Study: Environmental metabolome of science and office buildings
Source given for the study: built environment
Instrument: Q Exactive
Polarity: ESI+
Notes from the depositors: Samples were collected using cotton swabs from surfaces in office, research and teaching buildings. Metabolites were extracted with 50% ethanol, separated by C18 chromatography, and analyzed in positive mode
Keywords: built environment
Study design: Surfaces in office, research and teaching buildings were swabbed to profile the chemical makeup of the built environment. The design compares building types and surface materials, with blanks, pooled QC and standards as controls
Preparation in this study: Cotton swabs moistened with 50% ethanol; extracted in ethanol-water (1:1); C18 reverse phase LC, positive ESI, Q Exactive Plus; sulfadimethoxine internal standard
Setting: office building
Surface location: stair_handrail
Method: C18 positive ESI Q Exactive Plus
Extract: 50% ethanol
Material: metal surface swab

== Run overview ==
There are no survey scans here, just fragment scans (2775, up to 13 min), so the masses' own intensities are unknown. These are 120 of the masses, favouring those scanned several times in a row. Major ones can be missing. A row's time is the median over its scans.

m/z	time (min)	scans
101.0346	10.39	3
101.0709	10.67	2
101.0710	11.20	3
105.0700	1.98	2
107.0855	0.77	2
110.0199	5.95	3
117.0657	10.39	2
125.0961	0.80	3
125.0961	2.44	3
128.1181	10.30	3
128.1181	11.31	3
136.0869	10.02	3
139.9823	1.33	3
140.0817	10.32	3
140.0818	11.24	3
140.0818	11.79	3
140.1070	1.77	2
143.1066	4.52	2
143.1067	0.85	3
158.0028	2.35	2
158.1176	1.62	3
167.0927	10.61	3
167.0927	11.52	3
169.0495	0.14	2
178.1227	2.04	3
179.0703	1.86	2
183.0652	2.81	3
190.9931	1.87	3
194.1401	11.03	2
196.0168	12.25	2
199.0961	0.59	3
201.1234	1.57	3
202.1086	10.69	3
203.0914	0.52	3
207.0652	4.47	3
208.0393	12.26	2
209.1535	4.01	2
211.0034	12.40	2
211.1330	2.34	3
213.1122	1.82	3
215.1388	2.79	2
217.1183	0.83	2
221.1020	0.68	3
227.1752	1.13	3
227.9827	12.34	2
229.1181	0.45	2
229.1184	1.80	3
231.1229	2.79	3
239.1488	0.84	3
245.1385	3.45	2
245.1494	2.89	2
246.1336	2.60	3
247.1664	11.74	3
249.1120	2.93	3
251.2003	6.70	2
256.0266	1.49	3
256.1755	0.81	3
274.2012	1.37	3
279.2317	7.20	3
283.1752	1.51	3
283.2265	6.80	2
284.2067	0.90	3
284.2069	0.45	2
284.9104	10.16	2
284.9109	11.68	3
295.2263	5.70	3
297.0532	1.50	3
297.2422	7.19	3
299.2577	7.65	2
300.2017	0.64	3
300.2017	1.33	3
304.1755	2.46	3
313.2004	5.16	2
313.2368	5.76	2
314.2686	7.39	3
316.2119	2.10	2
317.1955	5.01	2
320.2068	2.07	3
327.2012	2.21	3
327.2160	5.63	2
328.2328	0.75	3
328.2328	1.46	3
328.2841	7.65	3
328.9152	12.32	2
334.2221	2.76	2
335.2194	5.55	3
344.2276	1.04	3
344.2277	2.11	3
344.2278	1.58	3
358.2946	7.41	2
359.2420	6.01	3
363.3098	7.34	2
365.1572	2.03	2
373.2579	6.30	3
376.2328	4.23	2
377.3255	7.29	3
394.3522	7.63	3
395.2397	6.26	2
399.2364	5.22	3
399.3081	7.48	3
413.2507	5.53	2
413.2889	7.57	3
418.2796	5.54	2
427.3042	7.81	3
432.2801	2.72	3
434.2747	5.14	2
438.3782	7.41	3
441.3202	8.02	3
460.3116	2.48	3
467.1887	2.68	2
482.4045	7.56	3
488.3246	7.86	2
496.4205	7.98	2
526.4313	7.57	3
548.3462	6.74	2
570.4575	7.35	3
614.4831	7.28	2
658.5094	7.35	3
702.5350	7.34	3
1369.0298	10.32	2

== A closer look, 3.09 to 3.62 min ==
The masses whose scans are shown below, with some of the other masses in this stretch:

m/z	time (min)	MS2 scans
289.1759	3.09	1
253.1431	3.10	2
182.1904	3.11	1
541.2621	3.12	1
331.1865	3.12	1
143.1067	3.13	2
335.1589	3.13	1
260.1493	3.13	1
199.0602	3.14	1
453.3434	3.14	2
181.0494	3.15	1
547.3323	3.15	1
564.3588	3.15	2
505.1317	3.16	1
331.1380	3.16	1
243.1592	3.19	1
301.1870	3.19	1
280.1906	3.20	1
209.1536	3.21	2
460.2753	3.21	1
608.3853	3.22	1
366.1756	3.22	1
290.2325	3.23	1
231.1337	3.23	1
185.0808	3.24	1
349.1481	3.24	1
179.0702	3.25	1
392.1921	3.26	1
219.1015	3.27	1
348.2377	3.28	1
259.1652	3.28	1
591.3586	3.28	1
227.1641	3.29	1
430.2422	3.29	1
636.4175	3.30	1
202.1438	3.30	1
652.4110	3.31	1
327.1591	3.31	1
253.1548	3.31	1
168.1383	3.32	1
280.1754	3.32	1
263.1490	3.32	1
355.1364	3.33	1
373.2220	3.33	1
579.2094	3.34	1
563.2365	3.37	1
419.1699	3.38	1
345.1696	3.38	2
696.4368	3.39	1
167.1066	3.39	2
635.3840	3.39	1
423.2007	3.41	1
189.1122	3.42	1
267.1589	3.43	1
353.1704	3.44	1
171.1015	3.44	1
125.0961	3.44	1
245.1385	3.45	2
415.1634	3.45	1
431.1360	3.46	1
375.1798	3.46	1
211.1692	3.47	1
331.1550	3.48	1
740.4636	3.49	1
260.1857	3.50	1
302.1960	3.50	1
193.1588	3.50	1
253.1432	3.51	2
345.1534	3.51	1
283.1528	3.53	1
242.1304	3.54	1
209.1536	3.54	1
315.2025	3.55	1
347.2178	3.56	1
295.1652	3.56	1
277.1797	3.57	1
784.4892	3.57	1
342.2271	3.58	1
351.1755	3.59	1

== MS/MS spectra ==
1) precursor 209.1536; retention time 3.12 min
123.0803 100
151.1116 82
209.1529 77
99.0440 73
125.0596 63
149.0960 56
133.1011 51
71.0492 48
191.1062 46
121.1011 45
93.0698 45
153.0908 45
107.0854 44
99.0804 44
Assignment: Ion formula C13H21O2+; adduct and structure open.
Peak formulas, by exact mass:
71.0492 = C4H7O+ (C9H14O lost)
93.0698 = C7H9+ (C6H12O2 lost)
99.0440 = C5H7O2+ (C8H14 lost)
99.0804 = C6H11O+ (C7H10O lost)
107.0854 = C8H11+ (C5H10O2 lost)
121.1011 = C9H13+ (C4H8O2 lost)
123.0803 = C8H11O+ (C5H10O lost)
125.0596 = C7H9O2+ (C6H12 lost)
133.1011 = C10H13+ (C3H8O2 lost)
149.0960 = C10H13O+ (C3H8O lost)
151.1116 = C10H15O+ (C3H6O lost)
153.0908 = C9H13O2+ (C4H8 lost)
209.1529 = C13H21O2+ precursor

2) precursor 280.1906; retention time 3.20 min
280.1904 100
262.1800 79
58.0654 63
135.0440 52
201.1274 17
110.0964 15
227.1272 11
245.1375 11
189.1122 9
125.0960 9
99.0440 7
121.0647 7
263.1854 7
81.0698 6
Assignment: C16H25NO3, [M+H]+: Tramadol N-Oxide or an isomer (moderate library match). COc1cccc(C2(O)CCCCC2C[N+](C)(C)[O-])c1.
Peak formulas, by exact mass:
58.0654 = C3H8N+
81.0698 = C6H9+ (C10H17NO3 lost)
110.0964 = C7H12N+ (C9H14O3 lost)
121.0647 = C8H9O+ (C8H17NO2 lost)
135.0440 = C8H7O2+ (C8H19NO lost)
201.1274 = C14H17O+
262.1800 = C16H24NO2+ (H2O lost)
280.1904 = C16H26NO3+ precursor

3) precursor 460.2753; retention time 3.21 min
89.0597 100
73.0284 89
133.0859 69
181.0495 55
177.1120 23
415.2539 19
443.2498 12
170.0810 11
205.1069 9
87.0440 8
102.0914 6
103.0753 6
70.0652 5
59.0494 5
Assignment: Likely formula C19H38O11 ([M+NH4]+, ion C19H42NO11+).
Peak formulas, by exact mass:
59.0494 = C3H7O+
73.0284 = C3H5O2+
87.0440 = C4H7O2+
89.0597 = C4H9O2+
103.0753 = C5H11O2+
133.0859 = C6H13O3+
170.0810 = C8H12NO3+
177.1120 = C8H17O4+
181.0495 = C9H9O4+
205.1069 = C9H17O5+
415.2539 = C18H39O10+ (CH3NO lost)
443.2498 = C19H39O11+ (NH3 lost)
Structure candidates for C19H38O11 [M+NH4]+, most likely first:
O=COCCOCCOCCOCCOCCOCCOCCOCCOCCO (in silico), p=0.21
not listed, p=0.79

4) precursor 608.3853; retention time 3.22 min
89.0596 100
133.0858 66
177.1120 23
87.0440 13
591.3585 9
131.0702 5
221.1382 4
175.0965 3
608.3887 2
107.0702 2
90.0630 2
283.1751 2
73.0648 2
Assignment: C26H54O14, seen as [M+NH4]+. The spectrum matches HO-PEG13-OH, O(CCOCCOCCOCCOCCOCCO)CCOCCOCCOCCOCCOCCOCCO (MSI level 2). Stereochemistry is not determined.
Peak formulas, by exact mass:
73.0648 = C4H9O+
87.0440 = C4H7O2+
89.0596 = C4H9O2+ (*CCOCCO)
133.0858 = C6H13O3+ (*CCOCCOCCO)
177.1120 = C8H17O4+ (*CCOCCOCCOCCO)
221.1382 = C10H21O5+ (*CCOCCOCCOCCOCCO)
608.3887 = C26H58NO14+ precursor

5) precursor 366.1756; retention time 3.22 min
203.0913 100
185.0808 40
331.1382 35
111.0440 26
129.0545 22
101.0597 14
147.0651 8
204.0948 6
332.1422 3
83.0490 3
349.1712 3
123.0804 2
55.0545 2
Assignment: Ion formula C15H28NO9+; adduct and structure open.
Peak formulas, by exact mass:
101.0597 = C5H9O2+
111.0440 = C6H7O2+
129.0545 = C6H9O3+
147.0651 = C6H11O4+
185.0808 = C9H13O4+ (C6H15NO5 lost)
203.0913 = C9H15O5+ (C6H13NO4 lost)
331.1382 = C15H23O8+ (H2O + NH3 lost)

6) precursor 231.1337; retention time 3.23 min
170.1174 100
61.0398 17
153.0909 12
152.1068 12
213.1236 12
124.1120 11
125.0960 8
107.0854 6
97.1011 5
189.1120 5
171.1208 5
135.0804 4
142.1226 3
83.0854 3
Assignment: Likely formula C10H18N2O4 ([M+H]+, ion C10H19N2O4+).
Peak formulas, by exact mass:
97.1011 = C7H13+ (C3H6N2O4 lost)
107.0854 = C8H11+ (C2H8N2O4 lost)
124.1120 = C8H14N+ (C2H5NO4 lost)
125.0960 = C8H13O+ (C2H6N2O3 lost)
152.1068 = C9H14NO+ (CH5NO3 lost)
153.0909 = C9H13O2+ (CH6N2O2 lost)
170.1174 = C9H16NO2+ (CH3NO2 lost)
189.1120 = C9H17O4+ (CH2N2 lost)
213.1236 = C10H17N2O3+ (H2O lost)
Structure candidates for C10H18N2O4 [M+H]+, most likely first:
NC(=O)NC(=O)CCCCCCCC(=O)O (in silico), p=0.22
not listed, p=0.78

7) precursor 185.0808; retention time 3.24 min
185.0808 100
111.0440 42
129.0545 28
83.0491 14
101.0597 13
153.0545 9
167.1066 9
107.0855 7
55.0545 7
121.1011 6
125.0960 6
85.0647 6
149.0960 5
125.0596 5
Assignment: Ion formula C9H13O4+; adduct and structure open.
Peak formulas, by exact mass:
55.0545 = C4H7+ (C5H6O4 lost)
83.0491 = C5H7O+ (C4H6O3 lost)
85.0647 = C5H9O+ (C4H4O3 lost)
101.0597 = C5H9O2+ (C4H4O2 lost)
107.0855 = C8H11+ (CH2O4 lost)
111.0440 = C6H7O2+ (C3H6O2 lost)
125.0596 = C7H9O2+ (C2H4O2 lost)
129.0545 = C6H9O3+ (C3H4O lost)
153.0545 = C8H9O3+ (CH4O lost)
185.0808 = C9H13O4+ precursor

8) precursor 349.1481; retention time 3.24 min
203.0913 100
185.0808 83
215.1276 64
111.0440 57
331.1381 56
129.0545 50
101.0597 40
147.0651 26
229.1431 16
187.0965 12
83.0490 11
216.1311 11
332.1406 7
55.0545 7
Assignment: Losses from the precursor: H2O to 331.1381, C6H10O4 to 203.0913, C6H10O5 to 187.0965. Candidate ion formulas, none certain: C15H25O9+ 0.87. Under C15H25O9+: assigned product ions: 331.1381 C15H23O8+, 229.1431 C12H21O4+, 215.1276 C11H19O4+, 203.0913 C9H15O5+, 187.0965 C9H15O4+, 185.0808 C9H13O4+, 147.0651 C6H11O4+, 129.0545 C6H9O3+, 111.0440 C6H7O2+, 101.0597 C5H9O2+, 83.0490 C5H7O+, 55.0545 C4H7+. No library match.

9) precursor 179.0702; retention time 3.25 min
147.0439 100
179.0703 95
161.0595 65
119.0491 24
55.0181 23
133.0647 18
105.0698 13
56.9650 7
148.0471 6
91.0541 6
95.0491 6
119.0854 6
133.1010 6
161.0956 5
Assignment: C10H10O3, seen as [M+H]+. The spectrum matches Coniferyl aldehyde, COc1cc(C=CC=O)ccc1O (MSI level 2).
Peak formulas, by exact mass:
55.0181 = C3H3O+ (C7H8O2 lost)
91.0541 = C7H7+ benzyl/tropylium
95.0491 = C6H7O+ (C4H4O2 lost)
105.0698 = C8H9+ (C2H2O3 lost)
119.0491 = C8H7O+ (C2H4O2 lost)
133.0647 = C9H9O+ (CH2O2 lost)
147.0439 = C9H7O2+ coumaroyl acylium
161.0595 = C10H9O2+ (H2O lost)
179.0703 = C10H11O3+ precursor

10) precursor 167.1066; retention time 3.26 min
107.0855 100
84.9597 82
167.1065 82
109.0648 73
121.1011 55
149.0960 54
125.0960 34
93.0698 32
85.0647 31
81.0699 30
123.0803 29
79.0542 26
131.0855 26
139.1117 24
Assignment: Ion formula C10H15O2+; adduct and structure open.
Peak formulas, by exact mass:
79.0542 = C6H7+ (C4H8O2 lost)
81.0699 = C6H9+ (C4H6O2 lost)
85.0647 = C5H9O+ (C5H6O lost)
93.0698 = C7H9+ (C3H6O2 lost)
107.0855 = C8H11+ (C2H4O2 lost)
109.0648 = C7H9O+ (C3H6O lost)
121.1011 = C9H13+ (CH2O2 lost)
123.0803 = C8H11O+ (C2H4O lost)
125.0960 = C8H13O+ (C2H2O lost)
131.0855 = C10H11+ (2 H2O lost)
139.1117 = C9H15O+ (CO lost)
149.0960 = C10H13O+ (H2O lost)
167.1065 = C10H15O2+ precursor

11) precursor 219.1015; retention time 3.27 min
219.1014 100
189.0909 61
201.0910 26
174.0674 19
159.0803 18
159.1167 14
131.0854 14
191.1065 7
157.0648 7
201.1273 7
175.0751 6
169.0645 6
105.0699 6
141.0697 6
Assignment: Ion formula C13H15O3+; adduct and structure open.
Peak formulas, by exact mass:
105.0699 = C8H9+ (C5H6O3 lost)
131.0854 = C10H11+ (C3H4O3 lost)
141.0697 = C11H9+ (C2H6O3 lost)
157.0648 = C11H9O+ (C2H6O2 lost)
159.0803 = C11H11O+ (C2H4O2 lost)
169.0645 = C12H9O+
174.0674 = C11H10O2+•
175.0751 = C11H11O2+ (C2H4O lost)
189.0909 = C12H13O2+ (CH2O lost)
191.1065 = C12H15O2+ (CO lost)
201.0910 = C13H13O2+ (H2O lost)
219.1014 = C13H15O3+ precursor

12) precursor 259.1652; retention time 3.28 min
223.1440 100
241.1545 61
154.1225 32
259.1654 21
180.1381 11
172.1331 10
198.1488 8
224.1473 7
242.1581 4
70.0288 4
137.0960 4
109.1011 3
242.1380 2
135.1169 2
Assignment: Likely formula C12H22N2O4 ([M+H]+, ion C12H23N2O4+).
Peak formulas, by exact mass:
154.1225 = C9H16NO+ (C3H7NO3 lost)
172.1331 = C9H18NO2+ (C3H5NO2 lost)
180.1381 = C11H18NO+ (CH5NO3 lost)
198.1488 = C11H20NO2+ (CH3NO2 lost)
223.1440 = C12H19N2O2+ (2 H2O lost)
241.1545 = C12H21N2O3+ (H2O lost)
259.1654 = C12H23N2O4+ precursor

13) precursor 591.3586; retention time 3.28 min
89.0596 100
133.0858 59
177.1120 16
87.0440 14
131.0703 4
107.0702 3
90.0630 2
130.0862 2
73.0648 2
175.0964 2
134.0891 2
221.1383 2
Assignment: Comes out with scan 4, and together they fit one molecule, C26H54O14, as [M+NH4]+ there and [M+H]+ here. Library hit: HO-PEG13-OH; C26H54O14; [M+H]+; OCCOCCOCCOCCOCCOCCOCCOCCOCCOCCOCCOCCOCCO.
Peak formulas, by exact mass:
87.0440 = C4H7O2+
89.0596 = C4H9O2+ (*CCOCCO)
131.0703 = C6H11O3+
133.0858 = C6H13O3+ (*CCOCCOCCO)
175.0964 = C8H15O4+
177.1120 = C8H17O4+ (*CCOCCOCCOCCO)
221.1383 = C10H21O5+ (*CCOCCOCCOCCOCCO)

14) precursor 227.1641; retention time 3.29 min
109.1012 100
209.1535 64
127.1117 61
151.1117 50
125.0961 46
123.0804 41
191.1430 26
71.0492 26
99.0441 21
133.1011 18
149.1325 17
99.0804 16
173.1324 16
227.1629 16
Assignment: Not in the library, but it fragments like 7-methylidene-10-oxo-4-propan-2-ylundec-5-enoic acid (C=C(C=CC(CCC(=O)O)C(C)C)CCC(C)=O) offset by -26.0157 = -C2H2. (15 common, 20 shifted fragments) Likely C13H22O3, observed as [M+H]+. The formula is firmer than the structure.
Peak formulas, by exact mass:
71.0492 = C4H7O+ (C9H16O2 lost)
99.0441 = C5H7O2+ (C8H16O lost)
109.1012 = C8H13+ (C5H10O3 lost)
123.0804 = C8H11O+ (C5H12O2 lost)
127.1117 = C8H15O+ (C5H8O2 lost)
133.1011 = C10H13+
149.1325 = C11H17+ (C2H6O3 lost)
151.1117 = C10H15O+ (C3H8O2 lost)
173.1324 = C13H17+ (3 H2O lost)
191.1430 = C13H19O+ (2 H2O lost)
209.1535 = C13H21O2+ (H2O lost)
227.1629 = C13H23O3+ precursor

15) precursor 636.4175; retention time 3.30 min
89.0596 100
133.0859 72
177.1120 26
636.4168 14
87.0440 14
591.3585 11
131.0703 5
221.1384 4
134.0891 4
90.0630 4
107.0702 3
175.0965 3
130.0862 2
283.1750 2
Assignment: Likely formula C28H58O14 ([M+NH4]+, ion C28H62NO14+). Class: Organooxygen compounds.
Peak formulas, by exact mass:
87.0440 = C4H7O2+
89.0596 = C4H9O2+
131.0703 = C6H11O3+
133.0859 = C6H13O3+
177.1120 = C8H17O4+
591.3585 = C26H55O14+ (C2H7N lost)
636.4168 = C28H62NO14+ precursor
Structure candidates for C28H58O14 [M+NH4]+, most likely first:
CCOCCOCCOCCOCCOCCOCCOCCOCCOCCOCCOCCOCCOCCO, p=0.19
OCCOCCOCCOCCOCCOCCOCCCCOCCOCCOCCOCCOCCOCCO (in silico), p=0.13
not listed, p=0.68

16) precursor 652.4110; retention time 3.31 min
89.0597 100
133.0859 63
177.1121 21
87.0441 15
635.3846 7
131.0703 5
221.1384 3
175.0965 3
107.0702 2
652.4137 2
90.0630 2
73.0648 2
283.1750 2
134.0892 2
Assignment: Level 3: C28H58O15 | [M+NH4]+ | HO-PEG14-OH or isomer | OCCOCCOCCOCCOCCOCCOCCOCCOCCOCCOCCOCCOCCOCCO.
Peak formulas, by exact mass:
73.0648 = C4H9O+
87.0441 = C4H7O2+
89.0597 = C4H9O2+
131.0703 = C6H11O3+
133.0859 = C6H13O3+
175.0965 = C8H15O4+
177.1121 = C8H17O4+
221.1384 = C10H21O5+
652.4137 = C28H62NO15+ precursor

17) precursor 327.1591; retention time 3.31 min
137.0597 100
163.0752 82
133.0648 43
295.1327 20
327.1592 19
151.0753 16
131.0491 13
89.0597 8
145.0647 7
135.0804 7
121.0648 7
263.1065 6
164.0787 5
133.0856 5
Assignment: Ion formula C20H23O4+; adduct and structure open.
Peak formulas, by exact mass:
121.0648 = C8H9O+
131.0491 = C9H7O+ (C11H16O3 lost)
133.0648 = C9H9O+ (C11H14O3 lost)
135.0804 = C9H11O+ (C11H12O3 lost)
137.0597 = C8H9O2+ (C12H14O2 lost)
145.0647 = C10H9O+ (C10H14O3 lost)
151.0753 = C9H11O2+ (C11H12O2 lost)
163.0752 = C10H11O2+ (C10H12O2 lost)
263.1065 = C18H15O2+
295.1327 = C19H19O3+ (CH4O lost)
327.1592 = C20H23O4+ precursor

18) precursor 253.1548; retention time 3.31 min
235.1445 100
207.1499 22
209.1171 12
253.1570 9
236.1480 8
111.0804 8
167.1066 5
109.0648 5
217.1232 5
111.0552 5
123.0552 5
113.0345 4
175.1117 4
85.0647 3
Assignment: Ion formula C13H21N2O3+; adduct and structure open.
Peak formulas, by exact mass:
109.0648 = C7H9O+ (C6H12N2O2 lost)
111.0552 = C5H7N2O+ (C8H14O2 lost)
111.0804 = C7H11O+ (C6H10N2O2 lost)
113.0345 = C4H5N2O2+ (C9H16O lost)
123.0552 = C6H7N2O+ (C7H14O2 lost)
167.1066 = C10H15O2+ (C3H6N2O lost)
207.1499 = C12H19N2O+ (CH2O2 lost)
209.1171 = C12H17O3+ (CH4N2 lost)
235.1445 = C13H19N2O2+ (H2O lost)
253.1570 = C13H21N2O3+ precursor

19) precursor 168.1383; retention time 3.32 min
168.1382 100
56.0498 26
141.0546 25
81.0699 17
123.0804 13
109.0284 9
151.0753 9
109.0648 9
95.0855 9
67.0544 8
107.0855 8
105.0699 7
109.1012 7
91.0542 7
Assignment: Likely formula C10H17NO ([M+H]+, ion C10H18NO+).
Peak formulas, by exact mass:
56.0498 = C3H6N+ (C7H12O lost)
67.0544 = C5H7+ (C5H11NO lost)
81.0699 = C6H9+ (C4H9NO lost)
91.0542 = C7H7+
95.0855 = C7H11+ (C3H7NO lost)
105.0699 = C8H9+
107.0855 = C8H11+ (C2H7NO lost)
109.0648 = C7H9O+ (C3H9N lost)
109.1012 = C8H13+ (C2H5NO lost)
123.0804 = C8H11O+ (C2H7N lost)
168.1382 = C10H18NO+ precursor
Structure candidates, most likely first:
Atagabalin, CC1CC(CN)(CC(=O)O)CC1C as [M+H-H2O]+, p=0.17
10-iminodecanoic acid, N=CCCCCCCCCC(=O)O as [M+H-H2O]+, p=0.13
4a-methyl-1,2,3,4,6,7,8,8a-octahydroquinolin-5-one, CC12CCCNC1CCCC2=O as [M+H]+, p=0.05
not listed, p=0.65

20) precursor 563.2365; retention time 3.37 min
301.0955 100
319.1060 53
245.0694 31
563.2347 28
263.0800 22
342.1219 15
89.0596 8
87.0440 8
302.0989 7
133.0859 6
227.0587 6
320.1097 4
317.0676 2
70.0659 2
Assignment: Low-mass fragments fit 133.0859 C6H13O3+, 89.0596 C4H9O2+, 87.0440 C4H7O2+. No formula scored well. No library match.

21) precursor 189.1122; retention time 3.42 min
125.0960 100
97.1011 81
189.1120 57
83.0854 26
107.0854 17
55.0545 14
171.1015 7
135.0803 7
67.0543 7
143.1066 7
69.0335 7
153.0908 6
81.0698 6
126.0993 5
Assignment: Level 2: Azelaic acid | C9H16O4 | [M+H]+ | O=C(O)CCCCCCCC(=O)O In shorthand, FA 9:1;O2. No standard was run, so an isomer is possible.
Peak formulas, by exact mass:
55.0545 = C4H7+ (C5H10O4 lost)
67.0543 = C5H7+ (C4H10O4 lost)
69.0335 = C4H5O+ (C5H12O3 lost)
81.0698 = C6H9+ (C3H8O4 lost)
83.0854 = C6H11+ (C3H6O4 lost)
97.1011 = C7H13+ (C2H4O4 lost)
107.0854 = C8H11+
125.0960 = C8H13O+ (CH2O2 + H2O lost)
135.0803 = C9H11O+ (3 H2O lost)
143.1066 = C8H15O2+ (CH2O2 lost)
153.0908 = C9H13O2+ (2 H2O lost)
171.1015 = C9H15O3+ (H2O lost)
189.1120 = C9H17O4+ precursor

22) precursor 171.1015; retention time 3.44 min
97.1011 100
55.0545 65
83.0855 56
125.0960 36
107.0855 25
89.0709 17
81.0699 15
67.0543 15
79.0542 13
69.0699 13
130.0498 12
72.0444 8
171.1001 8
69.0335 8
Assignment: Appears at about the same time as scan 21, and the two masses fit one molecule, C9H16O4, as [M+H]+ there and [M+H-H2O]+ here. The ion is then C9H15O3+.
Peak formulas, by exact mass:
55.0545 = C4H7+ (C5H8O3 lost)
67.0543 = C5H7+ (C4H8O3 lost)
69.0335 = C4H5O+ (C5H10O2 lost)
69.0699 = C5H9+ (C4H6O3 lost)
79.0542 = C6H7+ (C3H8O3 lost)
81.0699 = C6H9+ (C3H6O3 lost)
83.0855 = C6H11+ (C3H4O3 lost)
97.1011 = C7H13+ (C2H2O3 lost)
107.0855 = C8H11+ (CH2O2 + H2O lost)
125.0960 = C8H13O+ (CH2O2 lost)
171.1001 = C9H15O3+ precursor

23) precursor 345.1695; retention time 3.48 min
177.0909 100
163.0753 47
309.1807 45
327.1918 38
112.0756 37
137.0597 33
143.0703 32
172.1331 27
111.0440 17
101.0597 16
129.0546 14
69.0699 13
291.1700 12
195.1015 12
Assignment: Ion formula C20H25O5+; adduct and structure open.
Peak formulas, by exact mass:
69.0699 = C5H9+
101.0597 = C5H9O2+
111.0440 = C6H7O2+
129.0546 = C6H9O3+
137.0597 = C8H9O2+
143.0703 = C7H11O3+
163.0753 = C10H11O2+ (C10H14O3 lost)
177.0909 = C11H13O2+ (C9H12O3 lost)
195.1015 = C11H15O3+ (C9H10O2 lost)

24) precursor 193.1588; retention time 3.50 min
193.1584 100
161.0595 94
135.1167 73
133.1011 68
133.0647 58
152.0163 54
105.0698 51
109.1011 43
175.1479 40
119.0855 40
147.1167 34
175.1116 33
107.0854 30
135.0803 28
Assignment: Ion formula C13H21O+; adduct and structure open.
Peak formulas, by exact mass:
105.0698 = C8H9+ (C5H12O lost)
107.0854 = C8H11+ (C5H10O lost)
109.1011 = C8H13+ (C5H8O lost)
119.0855 = C9H11+ (C4H10O lost)
133.1011 = C10H13+ (C3H8O lost)
135.0803 = C9H11O+ (C4H10 lost)
135.1167 = C10H15+ (C3H6O lost)
147.1167 = C11H15+ (C2H6O lost)
175.1479 = C13H19+ (H2O lost)
193.1584 = C13H21O+ precursor

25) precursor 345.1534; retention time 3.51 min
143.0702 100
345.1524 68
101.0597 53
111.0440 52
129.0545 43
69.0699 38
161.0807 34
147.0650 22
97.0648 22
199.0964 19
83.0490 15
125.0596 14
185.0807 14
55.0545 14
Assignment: Tentative composition C16H25O8+.
Peak formulas, by exact mass:
55.0545 = C4H7+
69.0699 = C5H9+
83.0490 = C5H7O+
97.0648 = C6H9O+
101.0597 = C5H9O2+
111.0440 = C6H7O2+
125.0596 = C7H9O2+
129.0545 = C6H9O3+
143.0702 = C7H11O3+
147.0650 = C6H11O4+ (C10H14O4 lost)
161.0807 = C7H13O4+ (C9H12O4 lost)
185.0807 = C9H13O4+ (C7H12O4 lost)
199.0964 = C10H15O4+ (C6H10O4 lost)
345.1524 = C16H25O8+ precursor

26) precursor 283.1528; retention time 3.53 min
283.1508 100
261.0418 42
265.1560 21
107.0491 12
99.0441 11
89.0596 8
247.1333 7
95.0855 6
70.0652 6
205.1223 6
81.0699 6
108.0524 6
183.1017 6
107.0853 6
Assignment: Low-mass fragments fit 107.0853 C8H11+, 107.0491 C7H7O+, 99.0441 C5H7O2+, 95.0855 C7H11+, 89.0596 C4H9O2+, 81.0699 C6H9+, 70.0652 C4H8N+. No formula scored well. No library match.

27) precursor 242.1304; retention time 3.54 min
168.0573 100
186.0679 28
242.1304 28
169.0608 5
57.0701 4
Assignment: [M+H]+ of C13H20ClNO, probably threo-Dihydrobupropion, CC(NC(C)(C)C)C(O)c1cccc(Cl)c1. Class: Benzene and substituted derivatives.
Peak formulas, by exact mass:
57.0701 = C4H9+ (*C(C)(C)C)
168.0573 = C9H11ClN+ (C4H10O lost)
186.0679 = C9H13ClNO+ (*NC(C)C(O)c1cccc(Cl)c1)
242.1304 = C13H21ClNO+ precursor
Structure candidates for C13H20ClNO [M+H]+, most likely first:
threo-Dihydrobupropion, CC(NC(C)(C)C)C(O)c1cccc(Cl)c1, p=0.80
CC(NC(C)(C)C)C(O)c1ccccc1Cl (in silico), p=0.03
not listed, p=0.17

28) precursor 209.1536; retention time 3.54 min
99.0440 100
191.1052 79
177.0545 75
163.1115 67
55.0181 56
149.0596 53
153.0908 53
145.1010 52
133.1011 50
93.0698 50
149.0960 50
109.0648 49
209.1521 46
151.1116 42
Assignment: Likely formula C13H20O2 ([M+H]+, ion C13H21O2+).
Peak formulas, by exact mass:
55.0181 = C3H3O+ (C10H18O lost)
93.0698 = C7H9+ (C6H12O2 lost)
99.0440 = C5H7O2+ (C8H14 lost)
109.0648 = C7H9O+ (C6H12O lost)
133.1011 = C10H13+ (C3H8O2 lost)
145.1010 = C11H13+
149.0960 = C10H13O+ (C3H8O lost)
151.1116 = C10H15O+ (C3H6O lost)
153.0908 = C9H13O2+ (C4H8 lost)
163.1115 = C11H15O+ (C2H6O lost)
209.1521 = C13H21O2+ precursor

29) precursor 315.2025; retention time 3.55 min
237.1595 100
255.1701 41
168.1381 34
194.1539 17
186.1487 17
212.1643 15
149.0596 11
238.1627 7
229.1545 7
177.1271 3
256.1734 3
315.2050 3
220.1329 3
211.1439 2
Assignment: Low-mass fragments fit 168.1381 C10H18NO+. Candidate ion formulas, none certain: C14H27N4O4+ 0.36. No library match.

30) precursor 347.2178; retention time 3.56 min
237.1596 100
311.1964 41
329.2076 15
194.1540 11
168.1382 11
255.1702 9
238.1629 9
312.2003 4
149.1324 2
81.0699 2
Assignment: Likely formula C16H30N2O6 ([M+H]+, ion C16H31N2O6+).
Peak formulas, by exact mass:
168.1382 = C10H18NO+ (C6H13NO5 lost)
194.1540 = C12H20NO+ (C4H11NO5 lost)
237.1596 = C13H21N2O2+
255.1702 = C13H23N2O3+ (C3H8O3 lost)
311.1964 = C16H27N2O4+ (2 H2O lost)
329.2076 = C16H29N2O5+ (H2O lost)

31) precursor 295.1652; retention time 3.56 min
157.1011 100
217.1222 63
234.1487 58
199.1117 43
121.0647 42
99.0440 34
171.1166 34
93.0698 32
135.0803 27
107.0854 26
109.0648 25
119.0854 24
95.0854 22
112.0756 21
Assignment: Likely formula C15H22N2O4 ([M+H]+, ion C15H23N2O4+). This scan alone may not settle the call.
Peak formulas, by exact mass:
93.0698 = C7H9+
95.0854 = C7H11+
99.0440 = C5H7O2+ (C10H16N2O2 lost)
107.0854 = C8H11+ (C7H12N2O4 lost)
109.0648 = C7H9O+ (C8H14N2O3 lost)
112.0756 = C6H10NO+ (C9H13NO3 lost)
119.0854 = C9H11+ (C6H12N2O4 lost)
121.0647 = C8H9O+ (C7H14N2O3 lost)
135.0803 = C9H11O+ (C6H12N2O3 lost)
157.1011 = C12H13+ (C3H10N2O4 lost)
171.1166 = C13H15+ (C2H8N2O4 lost)
199.1117 = C14H15O+
217.1222 = C14H17O2+ (CH6N2O2 lost)
234.1487 = C14H20NO2+ (CH3NO2 lost)

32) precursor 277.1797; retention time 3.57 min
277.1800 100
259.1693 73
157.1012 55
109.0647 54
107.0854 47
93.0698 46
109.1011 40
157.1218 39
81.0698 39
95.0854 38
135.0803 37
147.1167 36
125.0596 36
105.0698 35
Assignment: Ion formula C17H25O3+; adduct and structure open.
Peak formulas, by exact mass:
81.0698 = C6H9+ (C11H16O3 lost)
93.0698 = C7H9+ (C10H16O3 lost)
95.0854 = C7H11+ (C10H14O3 lost)
105.0698 = C8H9+ (C9H16O3 lost)
107.0854 = C8H11+ (C9H14O3 lost)
109.0647 = C7H9O+ (C10H16O2 lost)
109.1011 = C8H13+ (C9H12O3 lost)
125.0596 = C7H9O2+ (C10H16O lost)
135.0803 = C9H11O+ (C8H14O2 lost)
147.1167 = C11H15+ (C6H10O3 lost)
157.1012 = C12H13+ (C5H12O3 lost)
157.1218 = C9H17O2+ (C8H8O lost)
259.1693 = C17H23O2+ (H2O lost)
277.1800 = C17H25O3+ precursor

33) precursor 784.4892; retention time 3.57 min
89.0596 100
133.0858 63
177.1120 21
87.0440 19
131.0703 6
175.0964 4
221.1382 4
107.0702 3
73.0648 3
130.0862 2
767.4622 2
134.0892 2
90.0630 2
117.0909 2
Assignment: [M+NH4]+ of C34H70O18, probably HO-PEG17-OH, OCCOCCOCCOCCOCCOCCOCCOCCOCCOCCOCCOCCOCCOCCOCCOCCOCCO.
Peak formulas, by exact mass:
87.0440 = C4H7O2+
89.0596 = C4H9O2+ (*CCOCCO)
131.0703 = C6H11O3+
133.0858 = C6H13O3+ (*CCOCCOCCO)
175.0964 = C8H15O4+
177.1120 = C8H17O4+ (*CCOCCOCCOCCO)
Structure candidates for C34H70O18 [M+NH4]+, most likely first:
HO-PEG17-OH, OCCOCCOCCOCCOCCOCCOCCOCCOCCOCCOCCOCCOCCOCCOCCOCCOCCO, p=0.87
not listed, p=0.13

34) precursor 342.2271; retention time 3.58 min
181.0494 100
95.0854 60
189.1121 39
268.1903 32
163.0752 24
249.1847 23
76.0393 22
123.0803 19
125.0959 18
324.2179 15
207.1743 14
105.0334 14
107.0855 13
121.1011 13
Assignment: Ion formula C18H32NO5+; adduct and structure open. This scan alone may not settle the call.
Peak formulas, by exact mass:
76.0393 = C2H6NO2+
95.0854 = C7H11+
105.0334 = C7H5O+
107.0855 = C8H11+
121.1011 = C9H13+
123.0803 = C8H11O+
125.0959 = C8H13O+
163.0752 = C10H11O2+
181.0494 = C9H9O4+
189.1121 = C9H17O4+ (C9H15NO lost)
207.1743 = C14H23O+ (C4H9NO4 lost)
249.1847 = C16H25O2+ (C2H7NO3 lost)
268.1903 = C15H26NO3+ (C3H6O2 lost)
324.2179 = C18H30NO4+ (H2O lost)

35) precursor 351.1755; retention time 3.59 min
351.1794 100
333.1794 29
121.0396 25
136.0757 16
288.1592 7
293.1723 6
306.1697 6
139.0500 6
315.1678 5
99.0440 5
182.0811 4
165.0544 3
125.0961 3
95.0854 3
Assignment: Low-mass fragments fit 139.0500 C6H7N2O2+, 136.0757 C8H10NO+, 125.0961 C8H13O+, 99.0440 C5H7O2+, 95.0854 C7H11+. No formula scored well. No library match.

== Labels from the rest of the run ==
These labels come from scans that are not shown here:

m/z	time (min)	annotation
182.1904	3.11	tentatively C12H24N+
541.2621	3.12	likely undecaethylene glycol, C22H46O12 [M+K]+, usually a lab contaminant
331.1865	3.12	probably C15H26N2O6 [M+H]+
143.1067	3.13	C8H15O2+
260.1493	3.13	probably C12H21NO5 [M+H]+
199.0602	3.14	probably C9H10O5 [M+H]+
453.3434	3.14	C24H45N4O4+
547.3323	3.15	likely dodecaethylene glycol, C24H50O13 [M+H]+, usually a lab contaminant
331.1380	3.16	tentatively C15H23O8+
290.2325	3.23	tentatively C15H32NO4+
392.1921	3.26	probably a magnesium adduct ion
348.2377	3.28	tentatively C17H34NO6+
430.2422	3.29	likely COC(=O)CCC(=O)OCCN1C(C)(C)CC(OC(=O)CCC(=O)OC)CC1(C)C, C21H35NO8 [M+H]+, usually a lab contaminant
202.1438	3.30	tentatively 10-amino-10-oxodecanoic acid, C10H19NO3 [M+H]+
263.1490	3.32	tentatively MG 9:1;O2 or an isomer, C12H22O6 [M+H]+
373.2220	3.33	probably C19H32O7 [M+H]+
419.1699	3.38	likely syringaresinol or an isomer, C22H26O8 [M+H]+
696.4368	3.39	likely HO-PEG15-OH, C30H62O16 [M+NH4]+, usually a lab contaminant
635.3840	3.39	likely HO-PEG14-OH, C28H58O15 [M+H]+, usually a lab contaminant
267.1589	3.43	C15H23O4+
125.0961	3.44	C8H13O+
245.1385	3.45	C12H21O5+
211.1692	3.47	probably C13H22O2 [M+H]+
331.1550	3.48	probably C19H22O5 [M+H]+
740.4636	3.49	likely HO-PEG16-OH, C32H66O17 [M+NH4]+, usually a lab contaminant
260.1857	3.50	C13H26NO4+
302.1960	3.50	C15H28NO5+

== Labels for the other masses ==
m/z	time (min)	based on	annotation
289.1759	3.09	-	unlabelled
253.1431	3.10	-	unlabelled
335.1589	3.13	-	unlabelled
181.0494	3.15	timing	probably [M+H-H2O]+ of the molecule that gives 199.0602 (C9H10O5)
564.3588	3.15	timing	probably [M+NH4]+ of the molecule that gives 547.3323 (likely dodecaethylene glycol), usually a lab contaminant
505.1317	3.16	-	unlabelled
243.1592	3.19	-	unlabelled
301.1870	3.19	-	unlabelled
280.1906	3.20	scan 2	tentatively Tramadol N-Oxide or an isomer, C16H25NO3 [M+H]+
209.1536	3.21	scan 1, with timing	probably [M+H-H2O]+ of the molecule that gives 227.1641 (C13H22O3)
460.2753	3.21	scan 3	probably C19H38O11 [M+NH4]+
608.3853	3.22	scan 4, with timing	probably [M+NH4]+ of the molecule that gives 591.3586 (putatively HO-PEG13-OH), usually a lab contaminant
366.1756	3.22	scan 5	C15H28NO9+
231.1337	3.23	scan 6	probably C10H18N2O4 [M+H]+
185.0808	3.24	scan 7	C9H13O4+
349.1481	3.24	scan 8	unlabelled
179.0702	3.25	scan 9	putatively Coniferyl aldehyde, C10H10O3 [M+H]+
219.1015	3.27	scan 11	C13H15O3+
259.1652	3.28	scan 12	probably C12H22N2O4 [M+H]+
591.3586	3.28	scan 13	putatively HO-PEG13-OH, C26H54O14 [M+H]+, usually a lab contaminant
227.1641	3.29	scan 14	probably C13H22O3 [M+H]+
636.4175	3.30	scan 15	probably C28H58O14 [M+NH4]+
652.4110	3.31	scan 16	tentatively HO-PEG14-OH or an isomer, C28H58O15 [M+NH4]+, usually a lab contaminant
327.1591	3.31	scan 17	C20H23O4+
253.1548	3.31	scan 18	C13H21N2O3+
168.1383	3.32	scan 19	probably C10H17NO [M+H]+
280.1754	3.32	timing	probably [M+NH4]+ of the molecule that gives 263.1490 (tentatively MG 9:1;O2 or an isomer)
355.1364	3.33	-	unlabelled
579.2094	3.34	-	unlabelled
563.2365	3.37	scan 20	unlabelled
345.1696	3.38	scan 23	C20H25O5+
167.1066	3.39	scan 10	C10H15O2+
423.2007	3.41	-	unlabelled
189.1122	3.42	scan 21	putatively Azelaic acid, C9H16O4 [M+H]+
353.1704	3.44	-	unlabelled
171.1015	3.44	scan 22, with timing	probably [M+H-H2O]+ of the molecule that gives 189.1122 (putatively Azelaic acid)
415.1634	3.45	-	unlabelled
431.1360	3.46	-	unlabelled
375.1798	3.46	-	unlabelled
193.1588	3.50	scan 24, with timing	probably [M+H-H2O]+ of the molecule that gives 211.1692 (C13H22O2)
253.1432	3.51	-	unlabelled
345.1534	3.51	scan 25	tentatively C16H25O8+
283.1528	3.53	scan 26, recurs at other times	unlabelled (perhaps background, or a peak's tail)
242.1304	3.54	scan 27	likely threo-Dihydrobupropion, C13H20ClNO [M+H]+
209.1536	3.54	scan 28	probably C13H20O2 [M+H]+
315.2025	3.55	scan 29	unlabelled
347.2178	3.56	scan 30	probably C16H30N2O6 [M+H]+
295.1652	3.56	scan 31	probably C15H22N2O4 [M+H]+
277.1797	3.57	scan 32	C17H25O3+
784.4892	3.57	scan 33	likely HO-PEG17-OH, C34H70O18 [M+NH4]+, usually a lab contaminant
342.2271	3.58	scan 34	probably C18H32NO5+
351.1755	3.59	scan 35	unlabelled

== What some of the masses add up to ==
- At 3.14 min, 2 masses probably come from one molecule, C9H10O5: 199.0602 [M+H]+ and 181.0494 [M+H-H2O]+.
- At 3.15 min, 2 masses probably come from one molecule, likely dodecaethylene glycol (C24H50O13), usually a lab contaminant: 547.3323 [M+H]+ and 564.3588 [M+NH4]+.
- At 3.28 min, 2 masses probably come from one molecule, putatively HO-PEG13-OH (C26H54O14), usually a lab contaminant: 591.3586 [M+H]+ and 608.3853 [M+NH4]+.
- At 3.29 min, 2 masses probably come from one molecule, C13H22O3: 227.1641 [M+H]+ and 209.1536 [M+H-H2O]+.
- At 3.32 min, 2 masses probably come from one molecule, tentatively MG 9:1;O2 or an isomer (C12H22O6): 263.1490 [M+H]+ and 280.1754 [M+NH4]+.
- At 3.42 min, 2 masses probably come from one molecule, putatively Azelaic acid (C9H16O4): 189.1122 [M+H]+ and 171.1015 [M+H-H2O]+.
- At 3.47 min, 2 masses probably come from one molecule, C13H22O2: 211.1692 [M+H]+ and 193.1588 [M+H-H2O]+.